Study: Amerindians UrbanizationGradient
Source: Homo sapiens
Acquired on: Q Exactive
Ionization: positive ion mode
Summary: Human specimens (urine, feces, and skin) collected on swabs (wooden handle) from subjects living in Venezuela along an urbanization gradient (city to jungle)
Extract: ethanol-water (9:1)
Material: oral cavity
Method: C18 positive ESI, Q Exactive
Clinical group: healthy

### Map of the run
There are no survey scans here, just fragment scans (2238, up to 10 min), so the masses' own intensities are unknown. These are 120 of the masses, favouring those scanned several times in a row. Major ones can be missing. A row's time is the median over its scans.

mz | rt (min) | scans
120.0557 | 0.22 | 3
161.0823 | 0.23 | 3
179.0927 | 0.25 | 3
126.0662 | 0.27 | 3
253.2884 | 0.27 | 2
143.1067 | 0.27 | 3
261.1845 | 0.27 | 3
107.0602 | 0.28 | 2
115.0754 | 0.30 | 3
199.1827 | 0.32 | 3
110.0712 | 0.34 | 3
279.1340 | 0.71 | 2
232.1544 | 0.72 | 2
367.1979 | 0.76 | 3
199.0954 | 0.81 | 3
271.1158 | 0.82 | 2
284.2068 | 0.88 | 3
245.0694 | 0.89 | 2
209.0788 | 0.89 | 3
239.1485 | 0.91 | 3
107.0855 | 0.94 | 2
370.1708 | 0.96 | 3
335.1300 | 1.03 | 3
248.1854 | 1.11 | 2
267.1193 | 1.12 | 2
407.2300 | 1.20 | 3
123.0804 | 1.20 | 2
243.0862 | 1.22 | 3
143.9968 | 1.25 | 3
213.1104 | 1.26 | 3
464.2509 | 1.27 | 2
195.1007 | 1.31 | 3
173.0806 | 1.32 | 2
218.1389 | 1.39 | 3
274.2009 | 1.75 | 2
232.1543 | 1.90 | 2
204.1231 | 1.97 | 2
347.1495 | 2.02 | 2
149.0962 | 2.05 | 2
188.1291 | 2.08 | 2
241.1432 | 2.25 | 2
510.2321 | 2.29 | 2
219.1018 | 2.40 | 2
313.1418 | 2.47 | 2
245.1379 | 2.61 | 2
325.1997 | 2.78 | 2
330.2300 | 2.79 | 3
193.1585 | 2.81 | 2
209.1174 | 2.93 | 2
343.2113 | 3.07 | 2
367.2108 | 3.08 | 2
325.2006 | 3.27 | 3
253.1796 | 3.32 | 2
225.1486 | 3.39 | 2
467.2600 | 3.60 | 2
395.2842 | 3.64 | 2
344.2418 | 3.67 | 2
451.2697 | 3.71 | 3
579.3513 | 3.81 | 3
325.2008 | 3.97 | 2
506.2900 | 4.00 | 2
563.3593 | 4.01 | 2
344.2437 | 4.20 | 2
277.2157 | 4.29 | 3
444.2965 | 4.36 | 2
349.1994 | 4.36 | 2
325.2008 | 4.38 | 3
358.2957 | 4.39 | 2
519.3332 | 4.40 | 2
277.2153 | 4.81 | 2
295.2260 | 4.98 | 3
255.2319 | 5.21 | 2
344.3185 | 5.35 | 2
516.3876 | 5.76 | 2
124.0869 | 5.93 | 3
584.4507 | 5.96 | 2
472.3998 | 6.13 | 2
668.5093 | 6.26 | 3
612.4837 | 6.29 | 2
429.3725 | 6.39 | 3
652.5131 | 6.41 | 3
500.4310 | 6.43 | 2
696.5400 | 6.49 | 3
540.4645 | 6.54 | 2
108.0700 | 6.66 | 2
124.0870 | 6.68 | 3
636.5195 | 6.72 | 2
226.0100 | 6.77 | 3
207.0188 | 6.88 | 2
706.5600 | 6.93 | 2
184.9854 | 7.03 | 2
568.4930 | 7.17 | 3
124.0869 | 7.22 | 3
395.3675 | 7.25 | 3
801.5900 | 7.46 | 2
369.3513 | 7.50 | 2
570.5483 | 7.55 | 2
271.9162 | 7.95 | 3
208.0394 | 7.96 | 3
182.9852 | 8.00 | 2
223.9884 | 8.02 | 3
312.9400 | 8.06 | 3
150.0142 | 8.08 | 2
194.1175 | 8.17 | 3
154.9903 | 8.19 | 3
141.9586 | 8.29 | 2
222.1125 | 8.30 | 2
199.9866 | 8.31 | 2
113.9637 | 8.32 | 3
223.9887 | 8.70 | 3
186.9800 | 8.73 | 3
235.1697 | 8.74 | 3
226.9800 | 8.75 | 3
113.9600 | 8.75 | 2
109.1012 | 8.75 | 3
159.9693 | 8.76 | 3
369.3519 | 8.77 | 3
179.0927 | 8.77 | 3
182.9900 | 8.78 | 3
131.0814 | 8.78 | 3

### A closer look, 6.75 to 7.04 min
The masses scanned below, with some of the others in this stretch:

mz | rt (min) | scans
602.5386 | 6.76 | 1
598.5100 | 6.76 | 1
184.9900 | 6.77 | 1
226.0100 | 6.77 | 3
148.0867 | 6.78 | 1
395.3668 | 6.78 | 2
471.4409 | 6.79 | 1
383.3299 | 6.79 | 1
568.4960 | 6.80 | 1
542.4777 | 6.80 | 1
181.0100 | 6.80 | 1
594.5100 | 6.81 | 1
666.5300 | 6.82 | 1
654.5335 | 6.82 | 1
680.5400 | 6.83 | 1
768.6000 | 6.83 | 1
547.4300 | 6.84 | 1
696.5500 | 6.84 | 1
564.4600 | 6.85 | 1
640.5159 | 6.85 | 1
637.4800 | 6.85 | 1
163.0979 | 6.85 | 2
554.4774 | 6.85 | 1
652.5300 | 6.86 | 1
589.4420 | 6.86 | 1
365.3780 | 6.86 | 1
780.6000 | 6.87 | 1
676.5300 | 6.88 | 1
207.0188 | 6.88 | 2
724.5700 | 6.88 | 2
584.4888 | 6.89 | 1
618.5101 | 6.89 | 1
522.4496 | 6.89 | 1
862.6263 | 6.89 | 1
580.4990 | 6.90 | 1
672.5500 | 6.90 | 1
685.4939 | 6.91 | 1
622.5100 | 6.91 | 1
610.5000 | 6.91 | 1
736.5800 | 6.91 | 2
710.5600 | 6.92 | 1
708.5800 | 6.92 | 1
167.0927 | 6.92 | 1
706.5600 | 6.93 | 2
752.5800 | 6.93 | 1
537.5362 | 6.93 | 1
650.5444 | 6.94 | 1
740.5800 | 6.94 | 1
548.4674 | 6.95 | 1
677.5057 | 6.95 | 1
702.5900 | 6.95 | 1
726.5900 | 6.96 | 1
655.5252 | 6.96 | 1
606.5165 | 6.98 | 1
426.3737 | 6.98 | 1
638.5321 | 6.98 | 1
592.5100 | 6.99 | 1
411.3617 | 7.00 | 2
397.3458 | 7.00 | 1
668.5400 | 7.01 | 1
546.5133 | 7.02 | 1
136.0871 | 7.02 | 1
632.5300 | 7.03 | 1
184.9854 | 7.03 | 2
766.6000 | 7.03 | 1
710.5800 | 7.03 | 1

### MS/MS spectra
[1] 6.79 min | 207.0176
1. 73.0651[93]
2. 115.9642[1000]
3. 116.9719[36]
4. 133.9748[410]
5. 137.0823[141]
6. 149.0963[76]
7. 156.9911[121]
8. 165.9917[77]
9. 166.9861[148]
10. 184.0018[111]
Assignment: Reads as inorganic or metal-containing ion. A better scan would help confirm this. Confidence 0.78.

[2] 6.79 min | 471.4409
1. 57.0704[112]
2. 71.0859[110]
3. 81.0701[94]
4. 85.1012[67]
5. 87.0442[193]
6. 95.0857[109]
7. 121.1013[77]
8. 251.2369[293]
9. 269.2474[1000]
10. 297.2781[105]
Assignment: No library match. Formula candidates: C29H59O4+ 0.87. The first would be C29H58O4 as [M+H]+. If C29H59O4+: assigned product ions: 297.2781 C19H37O2+, 269.2474 C17H33O2+, 251.2369 C17H31O+, 95.0857 C7H11+, 87.0442 C4H7O2+, 85.1012 C6H13+, 81.0701 C6H9+, 71.0859 C5H11+, 57.0704 C4H9+.

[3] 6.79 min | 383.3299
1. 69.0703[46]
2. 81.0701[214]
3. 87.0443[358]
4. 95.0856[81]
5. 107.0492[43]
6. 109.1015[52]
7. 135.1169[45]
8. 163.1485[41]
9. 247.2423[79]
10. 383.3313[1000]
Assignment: Ion formula C27H43O+; adduct and structure open. Confidence 0.94.
Ranked candidates for C27H42O [M+H]+: 3,5-cholestadien-7-one, CC(C)CCCC(C)C1CCC2C3C(=O)C=C4C=CCCC4(C)C3CCC12C (0.21); Cholest-4,6-Dien-3-One, CC(C)CCCC(C)C1CCC2C3C=CC4=CC(=O)CCC4(C)C3CCC12C (0.10); other (0.69)
Peak formulas, by exact mass: 69.0703: C5H9+; 81.0701: C6H9+; 95.0856: C7H11+; 107.0492: C7H7O+; 109.1015: C8H13+; 163.1485: C12H19+; 247.2423: C18H31+; 383.3313: precursor

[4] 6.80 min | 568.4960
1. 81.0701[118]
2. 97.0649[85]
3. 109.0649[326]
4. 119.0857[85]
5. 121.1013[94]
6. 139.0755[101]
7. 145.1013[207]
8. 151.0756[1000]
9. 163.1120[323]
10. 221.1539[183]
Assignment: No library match. Formula candidates: C34H66NO5+ 0.41. By mass alone: 163.1120 C11H15O+, 145.1013 C11H13+, 119.0857 C9H11+, 109.0649 C7H9O+, 97.0649 C6H9O+, 81.0701 C6H9+.

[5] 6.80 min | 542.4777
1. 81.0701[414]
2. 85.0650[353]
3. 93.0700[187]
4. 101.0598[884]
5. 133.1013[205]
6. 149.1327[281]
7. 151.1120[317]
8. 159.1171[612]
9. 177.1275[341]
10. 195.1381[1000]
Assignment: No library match. Formula candidates: C32H64NO5+ 0.89. The first would be C32H60O5 as [M+NH4]+. If C32H64NO5+: fragment formulas: 195.1381 C12H19O2+, 177.1275 C12H17O+, 159.1171 C12H15+, 151.1120 C10H15O+, 149.1327 C11H17+, 101.0598 C5H9O2+, 93.0700 C7H9+, 85.0650 C5H9O+, 81.0701 C6H9+.

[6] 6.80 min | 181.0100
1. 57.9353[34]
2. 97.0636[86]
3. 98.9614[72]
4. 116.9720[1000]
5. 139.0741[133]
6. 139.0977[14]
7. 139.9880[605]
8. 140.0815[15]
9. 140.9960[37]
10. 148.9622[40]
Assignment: Reads as inorganic or metal-containing ion. A better scan would help confirm this. Confidence 0.78.

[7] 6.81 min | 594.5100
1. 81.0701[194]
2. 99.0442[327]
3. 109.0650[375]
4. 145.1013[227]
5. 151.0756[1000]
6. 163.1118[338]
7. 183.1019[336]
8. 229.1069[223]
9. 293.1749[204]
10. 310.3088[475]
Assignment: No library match. No confident formula. By mass alone: 145.1013 C11H13+, 109.0650 C7H9O+, 99.0442 C5H7O2+, 81.0701 C6H9+.

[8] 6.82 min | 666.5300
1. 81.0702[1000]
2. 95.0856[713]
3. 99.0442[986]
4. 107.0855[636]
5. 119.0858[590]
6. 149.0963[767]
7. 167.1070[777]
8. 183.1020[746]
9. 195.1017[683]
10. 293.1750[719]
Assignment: Best ion formula, uncertain: C39H72NO7+. A better scan would help confirm this. Confidence 0.87.
Peak formulas, by exact mass: 81.0702: C6H9+; 95.0856: C7H11+; 99.0442: C5H7O2+; 107.0855: C8H11+; 119.0858: C9H11+; 149.0963: C10H13O+; 167.1070: C10H15O2+; 183.1020: C10H15O3+; 195.1017: C11H15O3+; 293.1750: C17H25O4+

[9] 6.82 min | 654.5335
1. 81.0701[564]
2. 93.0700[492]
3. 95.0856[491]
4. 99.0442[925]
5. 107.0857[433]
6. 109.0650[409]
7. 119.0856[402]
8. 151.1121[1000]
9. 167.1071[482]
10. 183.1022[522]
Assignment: Ion C38H72NO7+, likely [M+NH4]+ of C38H68O7; structure open. Confidence 0.80.
Peak formulas, by exact mass: 81.0701: C6H9+; 93.0700: C7H9+; 95.0856: C7H11+; 99.0442: C5H7O2+; 107.0857: C8H11+; 109.0650: C7H9O+; 119.0856: C9H11+; 151.1121: C10H15O+; 167.1071: C10H15O2+; 183.1022: C10H15O3+

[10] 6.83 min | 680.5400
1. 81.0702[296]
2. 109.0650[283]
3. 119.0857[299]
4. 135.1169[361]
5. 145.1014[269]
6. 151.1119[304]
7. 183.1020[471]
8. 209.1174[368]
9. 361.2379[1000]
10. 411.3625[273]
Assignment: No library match. Formula candidates: C35H74N3O9+ 0.28. By mass alone: 151.1119 C10H15O+, 145.1014 C11H13+, 119.0857 C9H11+, 109.0650 C7H9O+, 81.0702 C6H9+.

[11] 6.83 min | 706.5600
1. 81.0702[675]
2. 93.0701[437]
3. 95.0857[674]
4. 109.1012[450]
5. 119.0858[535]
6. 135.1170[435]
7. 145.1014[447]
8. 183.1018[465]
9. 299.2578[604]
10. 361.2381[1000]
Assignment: Best ion formula, uncertain: C42H76NO7+. This ion alone may not settle the call. Confidence 0.77.
Peak formulas, by exact mass: 81.0702: C6H9+; 93.0701: C7H9+; 95.0857: C7H11+; 109.1012: C8H13+; 119.0858: C9H11+; 145.1014: C11H13+; 183.1018: C10H15O3+; 299.2578: C18H35O3+; 361.2381: C22H33O4+

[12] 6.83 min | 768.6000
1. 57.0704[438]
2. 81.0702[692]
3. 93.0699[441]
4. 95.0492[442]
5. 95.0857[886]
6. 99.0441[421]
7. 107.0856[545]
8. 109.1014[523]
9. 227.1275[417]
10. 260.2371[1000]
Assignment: A weak lead: HexCer 38:3;O3, C44H81NO9, [M+H]+. A better scan would help confirm this. Confidence 0.72.
Peak formulas, by exact mass: 57.0704: C4H9+; 81.0702: C6H9+; 93.0699: C7H9+; 95.0492: C6H7O+; 95.0857: C7H11+; 99.0441: C5H7O2+; 107.0856: C8H11+; 109.1014: C8H13+; 227.1275: C12H19O4+; 260.2371: C18H30N+

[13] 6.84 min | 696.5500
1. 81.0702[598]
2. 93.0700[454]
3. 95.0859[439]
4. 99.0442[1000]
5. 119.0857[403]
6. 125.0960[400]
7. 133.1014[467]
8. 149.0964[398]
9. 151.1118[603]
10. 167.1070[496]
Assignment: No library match. No confident formula. By mass alone: 149.0964 C10H13O+, 119.0857 C9H11+, 99.0442 C5H7O2+, 95.0859 C7H11+, 93.0700 C7H9+, 81.0702 C6H9+.

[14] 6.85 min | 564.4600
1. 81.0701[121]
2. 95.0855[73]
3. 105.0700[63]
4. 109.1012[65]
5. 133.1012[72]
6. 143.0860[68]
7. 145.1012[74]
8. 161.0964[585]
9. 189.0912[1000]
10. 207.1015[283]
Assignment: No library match. Formula candidates: C34H62NO5+ 0.51. The first would be C34H58O5 as [M+NH4]+. If C34H62NO5+: assigned ions: 207.1015 C12H15O3+, 189.0912 C12H13O2+, 161.0964 C11H13O+, 145.1012 C11H13+, 143.0860 C11H11+, 109.1012 C8H13+, 105.0700 C8H9+, 95.0855 C7H11+, 81.0701 C6H9+.

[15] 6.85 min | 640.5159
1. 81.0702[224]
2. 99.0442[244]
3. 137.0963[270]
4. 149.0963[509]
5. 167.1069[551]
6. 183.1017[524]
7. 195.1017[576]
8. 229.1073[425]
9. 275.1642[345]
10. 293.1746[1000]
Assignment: Best ion formula, uncertain: C37H70NO7+. This ion alone may not settle the call. Confidence 0.58.
Peak formulas, by exact mass: 81.0702: C6H9+; 99.0442: C5H7O2+; 137.0963: C9H13O+; 149.0963: C10H13O+; 167.1069: C10H15O2+; 183.1017: C10H15O3+; 195.1017: C11H15O3+; 229.1073: C11H17O5+; 275.1642: C17H23O3+; 293.1746: C17H25O4+

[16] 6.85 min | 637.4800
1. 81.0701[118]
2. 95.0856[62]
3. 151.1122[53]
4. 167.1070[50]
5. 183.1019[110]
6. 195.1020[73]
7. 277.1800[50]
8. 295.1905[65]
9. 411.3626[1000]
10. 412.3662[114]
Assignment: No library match. Formula candidates: C36H65N2O7+ 0.25; C41H65O5+ 0.09. By mass alone: 151.1122 C10H15O+, 95.0856 C7H11+, 81.0701 C6H9+.

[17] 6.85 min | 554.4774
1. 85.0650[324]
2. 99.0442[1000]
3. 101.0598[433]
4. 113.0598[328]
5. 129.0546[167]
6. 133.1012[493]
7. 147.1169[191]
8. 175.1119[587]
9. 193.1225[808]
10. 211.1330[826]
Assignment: Ion formula C33H64NO5+; adduct and structure open. Confidence 0.91. Class: Carboxylic acids and derivatives. A better scan would help confirm this.
Peak formulas, by exact mass: 85.0650: C5H9O+; 99.0442: C5H7O2+; 101.0598: C5H9O2+; 113.0598: C6H9O2+; 129.0546: C6H9O3+; 175.1119: C12H15O+; 193.1225: C12H17O2+; 211.1330: C12H19O3+

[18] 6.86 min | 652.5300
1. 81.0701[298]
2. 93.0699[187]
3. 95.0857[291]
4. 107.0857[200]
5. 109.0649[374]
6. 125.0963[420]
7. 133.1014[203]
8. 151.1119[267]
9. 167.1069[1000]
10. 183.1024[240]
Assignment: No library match. Formula candidates: C42H70NO4+ 0.81. The first would be C42H66O4 as [M+NH4]+. If C42H70NO4+: assigned ions: 183.1024 C10H15O3+, 167.1069 C10H15O2+, 151.1119 C10H15O+, 109.0649 C7H9O+, 107.0857 C8H11+, 95.0857 C7H11+, 93.0699 C7H9+, 81.0701 C6H9+.

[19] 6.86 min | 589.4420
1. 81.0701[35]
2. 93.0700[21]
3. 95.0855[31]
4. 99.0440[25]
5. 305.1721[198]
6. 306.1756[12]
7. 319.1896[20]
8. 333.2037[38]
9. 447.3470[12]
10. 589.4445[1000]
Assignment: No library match. Formula candidates: C31H61N2O8+ 0.37. By mass alone: 95.0855 C7H11+, 93.0700 C7H9+, 81.0701 C6H9+.

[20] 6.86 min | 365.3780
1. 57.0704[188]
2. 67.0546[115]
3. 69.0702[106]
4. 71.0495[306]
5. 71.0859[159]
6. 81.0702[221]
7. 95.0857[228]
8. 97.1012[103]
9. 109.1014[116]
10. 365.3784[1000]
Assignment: Best ion formula, uncertain: C25H49O+. Confidence 0.89.
Ranked candidates for C25H48O [M+H]+: CCCCCCCCCCCCCCCCCCCCCC=CC(C)=O (in silico) (0.08); CC=CC(=O)CCCCCCCCCCCCCCCCCCCCC (in silico) (0.04); other (0.88)
Peak formulas, by exact mass: 57.0704: C4H9+; 67.0546: C5H7+; 69.0702: C5H9+; 71.0495: C4H7O+; 71.0859: C5H11+; 81.0702: C6H9+; 95.0857: C7H11+; 97.1012: C7H13+; 109.1014: C8H13+; 365.3784: precursor

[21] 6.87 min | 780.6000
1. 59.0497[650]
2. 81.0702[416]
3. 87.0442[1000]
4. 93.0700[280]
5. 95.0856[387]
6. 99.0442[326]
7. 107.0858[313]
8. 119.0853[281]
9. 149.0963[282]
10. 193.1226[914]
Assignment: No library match. No confident formula. By mass alone: 149.0963 C10H13O+, 119.0853 C9H11+, 107.0858 C8H11+, 99.0442 C5H7O2+, 95.0856 C7H11+, 93.0700 C7H9+, 87.0442 C4H7O2+, 81.0702 C6H9+, 59.0497 C3H7O+.

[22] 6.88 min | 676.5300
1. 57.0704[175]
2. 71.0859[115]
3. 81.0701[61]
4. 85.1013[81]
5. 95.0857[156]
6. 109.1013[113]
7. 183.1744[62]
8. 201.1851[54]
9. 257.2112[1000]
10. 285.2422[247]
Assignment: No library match. Formula candidates: C44H70NO4+ 0.52; C37H75NO7P+ 0.17. If C44H70NO4+: assigned product ions: 285.2422 C17H33O3+, 257.2112 C15H29O3+, 201.1851 C12H25O2+, 183.1744 C12H23O+, 109.1013 C8H13+, 95.0857 C7H11+, 85.1013 C6H13+, 81.0701 C6H9+, 71.0859 C5H11+, 57.0704 C4H9+.

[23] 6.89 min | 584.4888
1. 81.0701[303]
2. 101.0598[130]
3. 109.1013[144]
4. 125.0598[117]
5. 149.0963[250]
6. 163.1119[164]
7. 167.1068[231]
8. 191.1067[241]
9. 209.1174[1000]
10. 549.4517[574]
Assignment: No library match. Formula candidates: C34H66NO6+ 0.86. The first would be C34H62O6 as [M+NH4]+. If C34H66NO6+: peaks explained: 549.4517 C34H61O5+, 209.1174 C12H17O3+, 191.1067 C12H15O2+, 167.1068 C10H15O2+, 163.1119 C11H15O+, 149.0963 C10H13O+, 125.0598 C7H9O2+, 109.1013 C8H13+, 101.0598 C5H9O2+, 81.0701 C6H9+. Precursor loses H2O + NH3 to 549.4517.

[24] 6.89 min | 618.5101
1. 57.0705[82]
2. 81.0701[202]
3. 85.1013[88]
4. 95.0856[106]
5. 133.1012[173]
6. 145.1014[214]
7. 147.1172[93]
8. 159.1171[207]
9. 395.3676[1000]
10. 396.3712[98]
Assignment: Ion C38H68NO5+, likely [M+NH4]+ of C38H64O5; structure open. Confidence 0.78.
Peak formulas, by exact mass: 57.0705: C4H9+; 81.0701: C6H9+; 85.1013: C6H13+; 95.0856: C7H11+; 145.1014: C11H13+; 159.1171: C12H15+; 395.3676: C29H47+

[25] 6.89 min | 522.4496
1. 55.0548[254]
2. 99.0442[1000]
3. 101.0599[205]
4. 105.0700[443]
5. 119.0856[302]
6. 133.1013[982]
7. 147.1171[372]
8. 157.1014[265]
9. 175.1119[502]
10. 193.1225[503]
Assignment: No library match. Formula candidates: C32H60NO4+ 0.52. If C32H60NO4+: fragments: 193.1225 C12H17O2+, 175.1119 C12H15O+, 157.1014 C12H13+, 119.0856 C9H11+, 105.0700 C8H9+, 101.0599 C5H9O2+, 99.0442 C5H7O2+, 55.0548 C4H7+.

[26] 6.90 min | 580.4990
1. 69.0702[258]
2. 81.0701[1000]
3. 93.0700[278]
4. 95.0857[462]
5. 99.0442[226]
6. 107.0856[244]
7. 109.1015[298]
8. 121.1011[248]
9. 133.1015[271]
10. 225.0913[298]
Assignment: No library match. No confident formula. By mass alone: 109.1015 C8H13+, 107.0856 C8H11+, 99.0442 C5H7O2+, 95.0857 C7H11+, 93.0700 C7H9+, 81.0701 C6H9+, 69.0702 C5H9+.

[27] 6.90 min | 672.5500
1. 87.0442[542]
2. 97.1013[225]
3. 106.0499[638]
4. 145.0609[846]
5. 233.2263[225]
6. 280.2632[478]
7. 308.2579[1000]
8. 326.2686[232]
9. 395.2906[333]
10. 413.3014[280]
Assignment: Tentatively CC(C)CCCCCCCCCCCC(=O)OC(CCCCCCCCCCCC(C)C)CC(=O)NCC(=O)NC(CO)C(=O)O or a related isomer (C37H70N2O7, [M+NH4]+). Confidence 0.52. Class: Carboxylic acids and derivatives.
Ranked candidates for C37H70N2O7 [M+NH4]+: CC(C)CCCCCCCCCCCC(=O)OC(CCCCCCCCCCCC(C)C)CC(=O)NCC(=O)NC(CO)C(=O)O (0.20); other (0.80)
Peak formulas, by exact mass: 87.0442: C4H7O2+; 97.1013: C7H13+; 106.0499: C3H8NO3+; 145.0609: C5H9N2O3+; 233.2263: C17H29+; 280.2632: C18H34NO+; 308.2579: C19H34NO2+; 326.2686: C19H36NO3+; 413.3014: C22H41N2O5+

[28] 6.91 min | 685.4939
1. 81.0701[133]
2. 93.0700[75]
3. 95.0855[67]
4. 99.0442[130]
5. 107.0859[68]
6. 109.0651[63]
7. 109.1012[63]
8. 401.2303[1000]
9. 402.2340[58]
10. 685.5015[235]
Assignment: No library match. No confident formula. By mass alone: 109.1012 C8H13+, 109.0651 C7H9O+, 107.0859 C8H11+, 99.0442 C5H7O2+, 95.0855 C7H11+, 93.0700 C7H9+, 81.0701 C6H9+.

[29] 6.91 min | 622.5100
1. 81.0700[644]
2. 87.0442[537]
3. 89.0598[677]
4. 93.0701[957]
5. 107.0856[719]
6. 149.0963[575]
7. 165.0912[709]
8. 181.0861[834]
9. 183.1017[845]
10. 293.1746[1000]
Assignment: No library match. No confident formula. By mass alone: 149.0963 C10H13O+, 107.0856 C8H11+, 93.0701 C7H9+, 89.0598 C4H9O2+, 87.0442 C4H7O2+, 81.0700 C6H9+. Commonly read as 89.0598 (polyethylene glycol unit), though other structures fit.

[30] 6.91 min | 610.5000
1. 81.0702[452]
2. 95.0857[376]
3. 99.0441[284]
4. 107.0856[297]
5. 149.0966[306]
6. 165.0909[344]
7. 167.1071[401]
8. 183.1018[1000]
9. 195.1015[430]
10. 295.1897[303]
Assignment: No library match. No confident formula. By mass alone: 149.0966 C10H13O+, 107.0856 C8H11+, 95.0857 C7H11+, 81.0702 C6H9+.

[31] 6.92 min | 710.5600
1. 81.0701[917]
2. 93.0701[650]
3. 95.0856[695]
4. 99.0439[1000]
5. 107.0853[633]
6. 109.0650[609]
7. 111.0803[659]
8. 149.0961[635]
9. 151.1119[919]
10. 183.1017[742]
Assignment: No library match. Formula candidates: C41H76NO8+ 0.24. By mass alone: 151.1119 C10H15O+, 109.0650 C7H9O+, 107.0853 C8H11+, 95.0856 C7H11+, 93.0701 C7H9+, 81.0701 C6H9+.

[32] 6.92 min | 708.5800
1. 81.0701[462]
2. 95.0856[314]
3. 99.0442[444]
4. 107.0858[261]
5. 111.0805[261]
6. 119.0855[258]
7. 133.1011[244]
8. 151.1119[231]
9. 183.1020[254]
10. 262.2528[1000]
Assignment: Best ion formula, uncertain: C42H78NO7+. This ion alone may not settle the call. Confidence 0.57.
Peak formulas, by exact mass: 81.0701: C6H9+; 95.0856: C7H11+; 99.0442: C5H7O2+; 107.0858: C8H11+; 111.0805: C7H11O+; 119.0855: C9H11+; 151.1119: C10H15O+; 183.1020: C10H15O3+; 262.2528: C18H32N+

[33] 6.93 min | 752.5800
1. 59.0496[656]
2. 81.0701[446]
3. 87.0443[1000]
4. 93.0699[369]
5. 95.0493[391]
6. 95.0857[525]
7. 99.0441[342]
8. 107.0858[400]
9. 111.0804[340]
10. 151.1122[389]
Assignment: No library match. Formula candidates: C40H83NO9P+ 0.40; C47H78NO6+ 0.16. By mass alone: 151.1122 C10H15O+, 107.0858 C8H11+, 95.0857 C7H11+, 95.0493 C6H7O+, 93.0699 C7H9+, 87.0443 C4H7O2+, 81.0701 C6H9+, 59.0496 C3H7O+.

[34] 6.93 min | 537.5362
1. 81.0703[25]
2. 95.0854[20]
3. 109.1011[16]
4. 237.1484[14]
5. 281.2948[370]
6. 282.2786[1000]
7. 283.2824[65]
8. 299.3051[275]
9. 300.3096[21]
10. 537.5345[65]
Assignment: [M+H]+ of C34H68N2O2; probably N-[2-(hexadecanoylamino)ethyl]hexadecanamide, CCCCCCCCCCCCCCCC(=O)NCCNC(=O)CCCCCCCCCCCCCCC or a near isomer. Confidence 0.72. Class: Fatty Acyls.
Peak formulas, by exact mass: 281.2948: C18H37N2+; 282.2786: C18H36NO+; 299.3051: C18H39N2O+; 537.5345: precursor

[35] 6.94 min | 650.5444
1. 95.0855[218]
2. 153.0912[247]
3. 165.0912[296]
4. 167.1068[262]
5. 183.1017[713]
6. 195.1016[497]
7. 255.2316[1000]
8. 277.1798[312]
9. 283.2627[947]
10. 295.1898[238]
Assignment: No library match. No confident formula. By mass alone: 95.0855 C7H11+.

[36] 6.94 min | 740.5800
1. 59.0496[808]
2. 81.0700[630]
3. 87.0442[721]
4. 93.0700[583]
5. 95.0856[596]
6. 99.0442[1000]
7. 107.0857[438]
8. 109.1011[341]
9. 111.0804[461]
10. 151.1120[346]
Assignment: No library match. Formula candidates: C46H78NO6+ 0.31; C39H83NO9P+ 0.28. By mass alone: 151.1120 C10H15O+, 109.1011 C8H13+, 107.0857 C8H11+, 99.0442 C5H7O2+, 95.0856 C7H11+, 93.0700 C7H9+, 87.0442 C4H7O2+, 81.0700 C6H9+, 59.0496 C3H7O+.

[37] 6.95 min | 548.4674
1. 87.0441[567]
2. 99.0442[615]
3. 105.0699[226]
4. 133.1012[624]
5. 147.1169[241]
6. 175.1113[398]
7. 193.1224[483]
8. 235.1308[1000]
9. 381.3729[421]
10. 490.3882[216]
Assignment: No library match. No confident formula. By mass alone: 105.0699 C8H9+, 99.0442 C5H7O2+, 87.0441 C4H7O2+.

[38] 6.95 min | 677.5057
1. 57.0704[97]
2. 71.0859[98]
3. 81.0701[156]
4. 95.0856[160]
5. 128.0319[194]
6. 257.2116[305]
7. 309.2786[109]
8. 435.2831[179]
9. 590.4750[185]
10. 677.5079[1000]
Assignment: Comes out with scan 27, and the two masses fit one molecule, C37H70N2O7, as [M+NH4]+ there and [M+Na]+ here. The ion is then C37H70N2NaO7+.
Peak formulas, by exact mass: 57.0704: C4H9+; 71.0859: C5H11+; 81.0701: C6H9+; 95.0856: C7H11+; 128.0319: C3H7NNaO3+; 257.2116: C15H29O3+; 309.2786: C20H37O2+; 435.2831: C22H40N2NaO5+; 590.4750: C34H65NNaO5+ loss of C3H5NO2; 677.5079: precursor

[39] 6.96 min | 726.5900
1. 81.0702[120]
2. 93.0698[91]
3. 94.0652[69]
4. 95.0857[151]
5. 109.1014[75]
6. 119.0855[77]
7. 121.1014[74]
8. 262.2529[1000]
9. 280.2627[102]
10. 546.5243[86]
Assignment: Likely the lipid HexCer 36:2;O2 (C42H79NO8, [M+H]+). Confidence 0.89.
Peak formulas, by exact mass: 81.0702: C6H9+; 93.0698: C7H9+; 94.0652: C6H8N+; 95.0857: C7H11+; 109.1014: C8H13+; 119.0855: C9H11+; 262.2529: C18H32N+; 280.2627: C18H34NO+; 546.5243: C36H68NO2+

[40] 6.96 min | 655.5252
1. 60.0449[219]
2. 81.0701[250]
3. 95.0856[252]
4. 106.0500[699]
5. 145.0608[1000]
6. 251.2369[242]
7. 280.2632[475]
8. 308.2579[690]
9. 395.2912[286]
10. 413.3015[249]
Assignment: Elutes with scan 27, and the two masses fit one molecule, C37H70N2O7, as [M+NH4]+ there and [M+H]+ here. So this ion is probably C37H71N2O7+.
Peak formulas, by exact mass: 60.0449: C2H6NO+; 81.0701: C6H9+; 95.0856: C7H11+; 106.0500: C3H8NO3+; 145.0608: C5H9N2O3+; 251.2369: C17H31O+; 280.2632: C18H34NO+; 308.2579: C19H34NO2+; 395.2912: C22H39N2O4+; 413.3015: C22H41N2O5+

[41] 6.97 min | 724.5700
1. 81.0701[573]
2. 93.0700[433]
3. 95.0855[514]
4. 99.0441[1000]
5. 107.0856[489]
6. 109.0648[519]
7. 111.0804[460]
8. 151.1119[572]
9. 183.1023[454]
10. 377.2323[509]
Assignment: Likely the lipid HexCer 34:0;O2 (C40H79NO8, [M+Na]+). This ion alone may not settle the call. Confidence 0.85.
Peak formulas, by exact mass: 81.0701: C6H9+; 93.0700: C7H9+; 95.0855: C7H11+; 99.0441: C5H7O2+; 107.0856: C8H11+; 109.0648: C7H9O+; 111.0804: C7H11O+; 151.1119: C10H15O+; 183.1023: C10H15O3+; 377.2323: C22H33O5+

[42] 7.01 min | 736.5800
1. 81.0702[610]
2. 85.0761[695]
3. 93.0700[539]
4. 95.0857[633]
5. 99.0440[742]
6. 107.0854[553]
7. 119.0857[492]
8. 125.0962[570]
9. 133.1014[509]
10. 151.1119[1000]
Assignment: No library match. No confident formula. By mass alone: 151.1119 C10H15O+, 119.0857 C9H11+, 107.0854 C8H11+, 95.0857 C7H11+, 93.0700 C7H9+, 85.0761 C4H9N2+, 81.0702 C6H9+.

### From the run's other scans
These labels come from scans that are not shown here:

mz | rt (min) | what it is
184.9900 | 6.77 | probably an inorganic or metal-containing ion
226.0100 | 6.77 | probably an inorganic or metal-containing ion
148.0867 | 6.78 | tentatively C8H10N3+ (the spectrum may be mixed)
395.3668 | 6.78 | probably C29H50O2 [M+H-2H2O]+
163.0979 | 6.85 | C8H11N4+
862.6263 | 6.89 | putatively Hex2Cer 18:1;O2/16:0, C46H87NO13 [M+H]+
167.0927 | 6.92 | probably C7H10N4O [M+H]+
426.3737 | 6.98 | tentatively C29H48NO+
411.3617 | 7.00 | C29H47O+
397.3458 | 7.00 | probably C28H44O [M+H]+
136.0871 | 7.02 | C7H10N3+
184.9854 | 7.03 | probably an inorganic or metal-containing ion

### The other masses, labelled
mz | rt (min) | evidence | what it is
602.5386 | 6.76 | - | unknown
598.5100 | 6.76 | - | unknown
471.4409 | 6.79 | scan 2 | unknown
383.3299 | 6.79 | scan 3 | C27H43O+
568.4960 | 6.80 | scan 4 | unknown
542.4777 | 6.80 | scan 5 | unknown
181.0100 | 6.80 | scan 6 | probably an inorganic or metal-containing ion
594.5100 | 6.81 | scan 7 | unknown
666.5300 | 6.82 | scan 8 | tentatively C39H72NO7+
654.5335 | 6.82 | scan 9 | probably C38H68O7 [M+NH4]+
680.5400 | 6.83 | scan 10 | unknown
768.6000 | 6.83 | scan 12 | tentatively HexCer 38:3;O3, C44H81NO9 [M+H]+
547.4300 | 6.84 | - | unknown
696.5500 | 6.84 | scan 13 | unknown
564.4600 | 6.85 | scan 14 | unknown
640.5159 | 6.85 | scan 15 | tentatively C37H70NO7+
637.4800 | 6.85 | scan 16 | unknown
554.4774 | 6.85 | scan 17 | probably C33H64NO5+
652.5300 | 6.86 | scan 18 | unknown
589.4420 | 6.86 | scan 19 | unknown
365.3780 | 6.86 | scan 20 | tentatively C25H49O+
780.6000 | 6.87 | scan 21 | unknown
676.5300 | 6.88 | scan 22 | unknown
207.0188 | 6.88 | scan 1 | probably an inorganic or metal-containing ion
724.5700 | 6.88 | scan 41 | likely HexCer 34:0;O2, C40H79NO8 [M+Na]+
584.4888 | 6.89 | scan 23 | unknown
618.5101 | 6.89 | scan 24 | probably C38H64O5 [M+NH4]+
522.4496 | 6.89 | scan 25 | unknown
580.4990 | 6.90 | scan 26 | unknown
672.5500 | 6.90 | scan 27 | tentatively CC(C)CCCCCCCCCCCC(=O)OC(CCCCCCCCCCCC(C)C)CC(=O)NCC(=O)NC(CO)C(=O)O or an isomer, C37H70N2O7 [M+NH4]+
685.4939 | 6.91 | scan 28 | unknown
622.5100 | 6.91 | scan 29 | unknown
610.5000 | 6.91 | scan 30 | unknown
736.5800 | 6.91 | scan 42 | unknown
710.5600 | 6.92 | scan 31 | unknown
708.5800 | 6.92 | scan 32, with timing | probably [M+H-H2O]+ of the molecule that gives 726.5900 (likely HexCer 36:2;O2)
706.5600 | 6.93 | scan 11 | tentatively C42H76NO7+
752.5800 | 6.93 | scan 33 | unknown
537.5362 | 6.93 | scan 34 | likely N-[2-(hexadecanoylamino)ethyl]hexadecanamide or an isomer, C34H68N2O2 [M+H]+, usually a lab contaminant
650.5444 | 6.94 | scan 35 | unknown
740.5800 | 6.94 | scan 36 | unknown
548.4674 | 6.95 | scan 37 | unknown
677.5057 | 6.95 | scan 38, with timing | probably [M+Na]+ of the molecule that gives 672.5500 (C37H70N2O7)
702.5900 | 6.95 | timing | probably [M+H]+ of the molecule that gives 724.5700 (likely HexCer 34:0;O2)
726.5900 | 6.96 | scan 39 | likely HexCer 36:2;O2, C42H79NO8 [M+H]+
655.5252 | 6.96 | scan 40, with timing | probably [M+H]+ of the molecule that gives 672.5500 (C37H70N2O7)
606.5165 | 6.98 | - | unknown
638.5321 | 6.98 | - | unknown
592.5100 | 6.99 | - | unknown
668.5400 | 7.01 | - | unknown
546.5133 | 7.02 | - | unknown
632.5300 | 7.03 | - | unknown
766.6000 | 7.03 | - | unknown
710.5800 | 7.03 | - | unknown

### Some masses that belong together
- At 6.88 min, 2 masses probably come from one molecule, likely HexCer 34:0;O2 (C40H79NO8): 724.5700 [M+Na]+ and 702.5900 [M+H]+.
- At 6.90 min, 3 masses probably come from one molecule, tentatively CC(C)CCCCCCCCCCCC(=O)OC(CCCCCCCCCCCC(C)C)CC(=O)NCC(=O)NC(CO)C(=O)O or an isomer (C37H70N2O7): 672.5500 [M+NH4]+, 655.5252 [M+H]+ and 677.5057 [M+Na]+.
- At 6.96 min, 2 masses probably come from one molecule, likely HexCer 36:2;O2 (C42H79NO8): 726.5900 [M+H]+ and 708.5800 [M+H-H2O]+.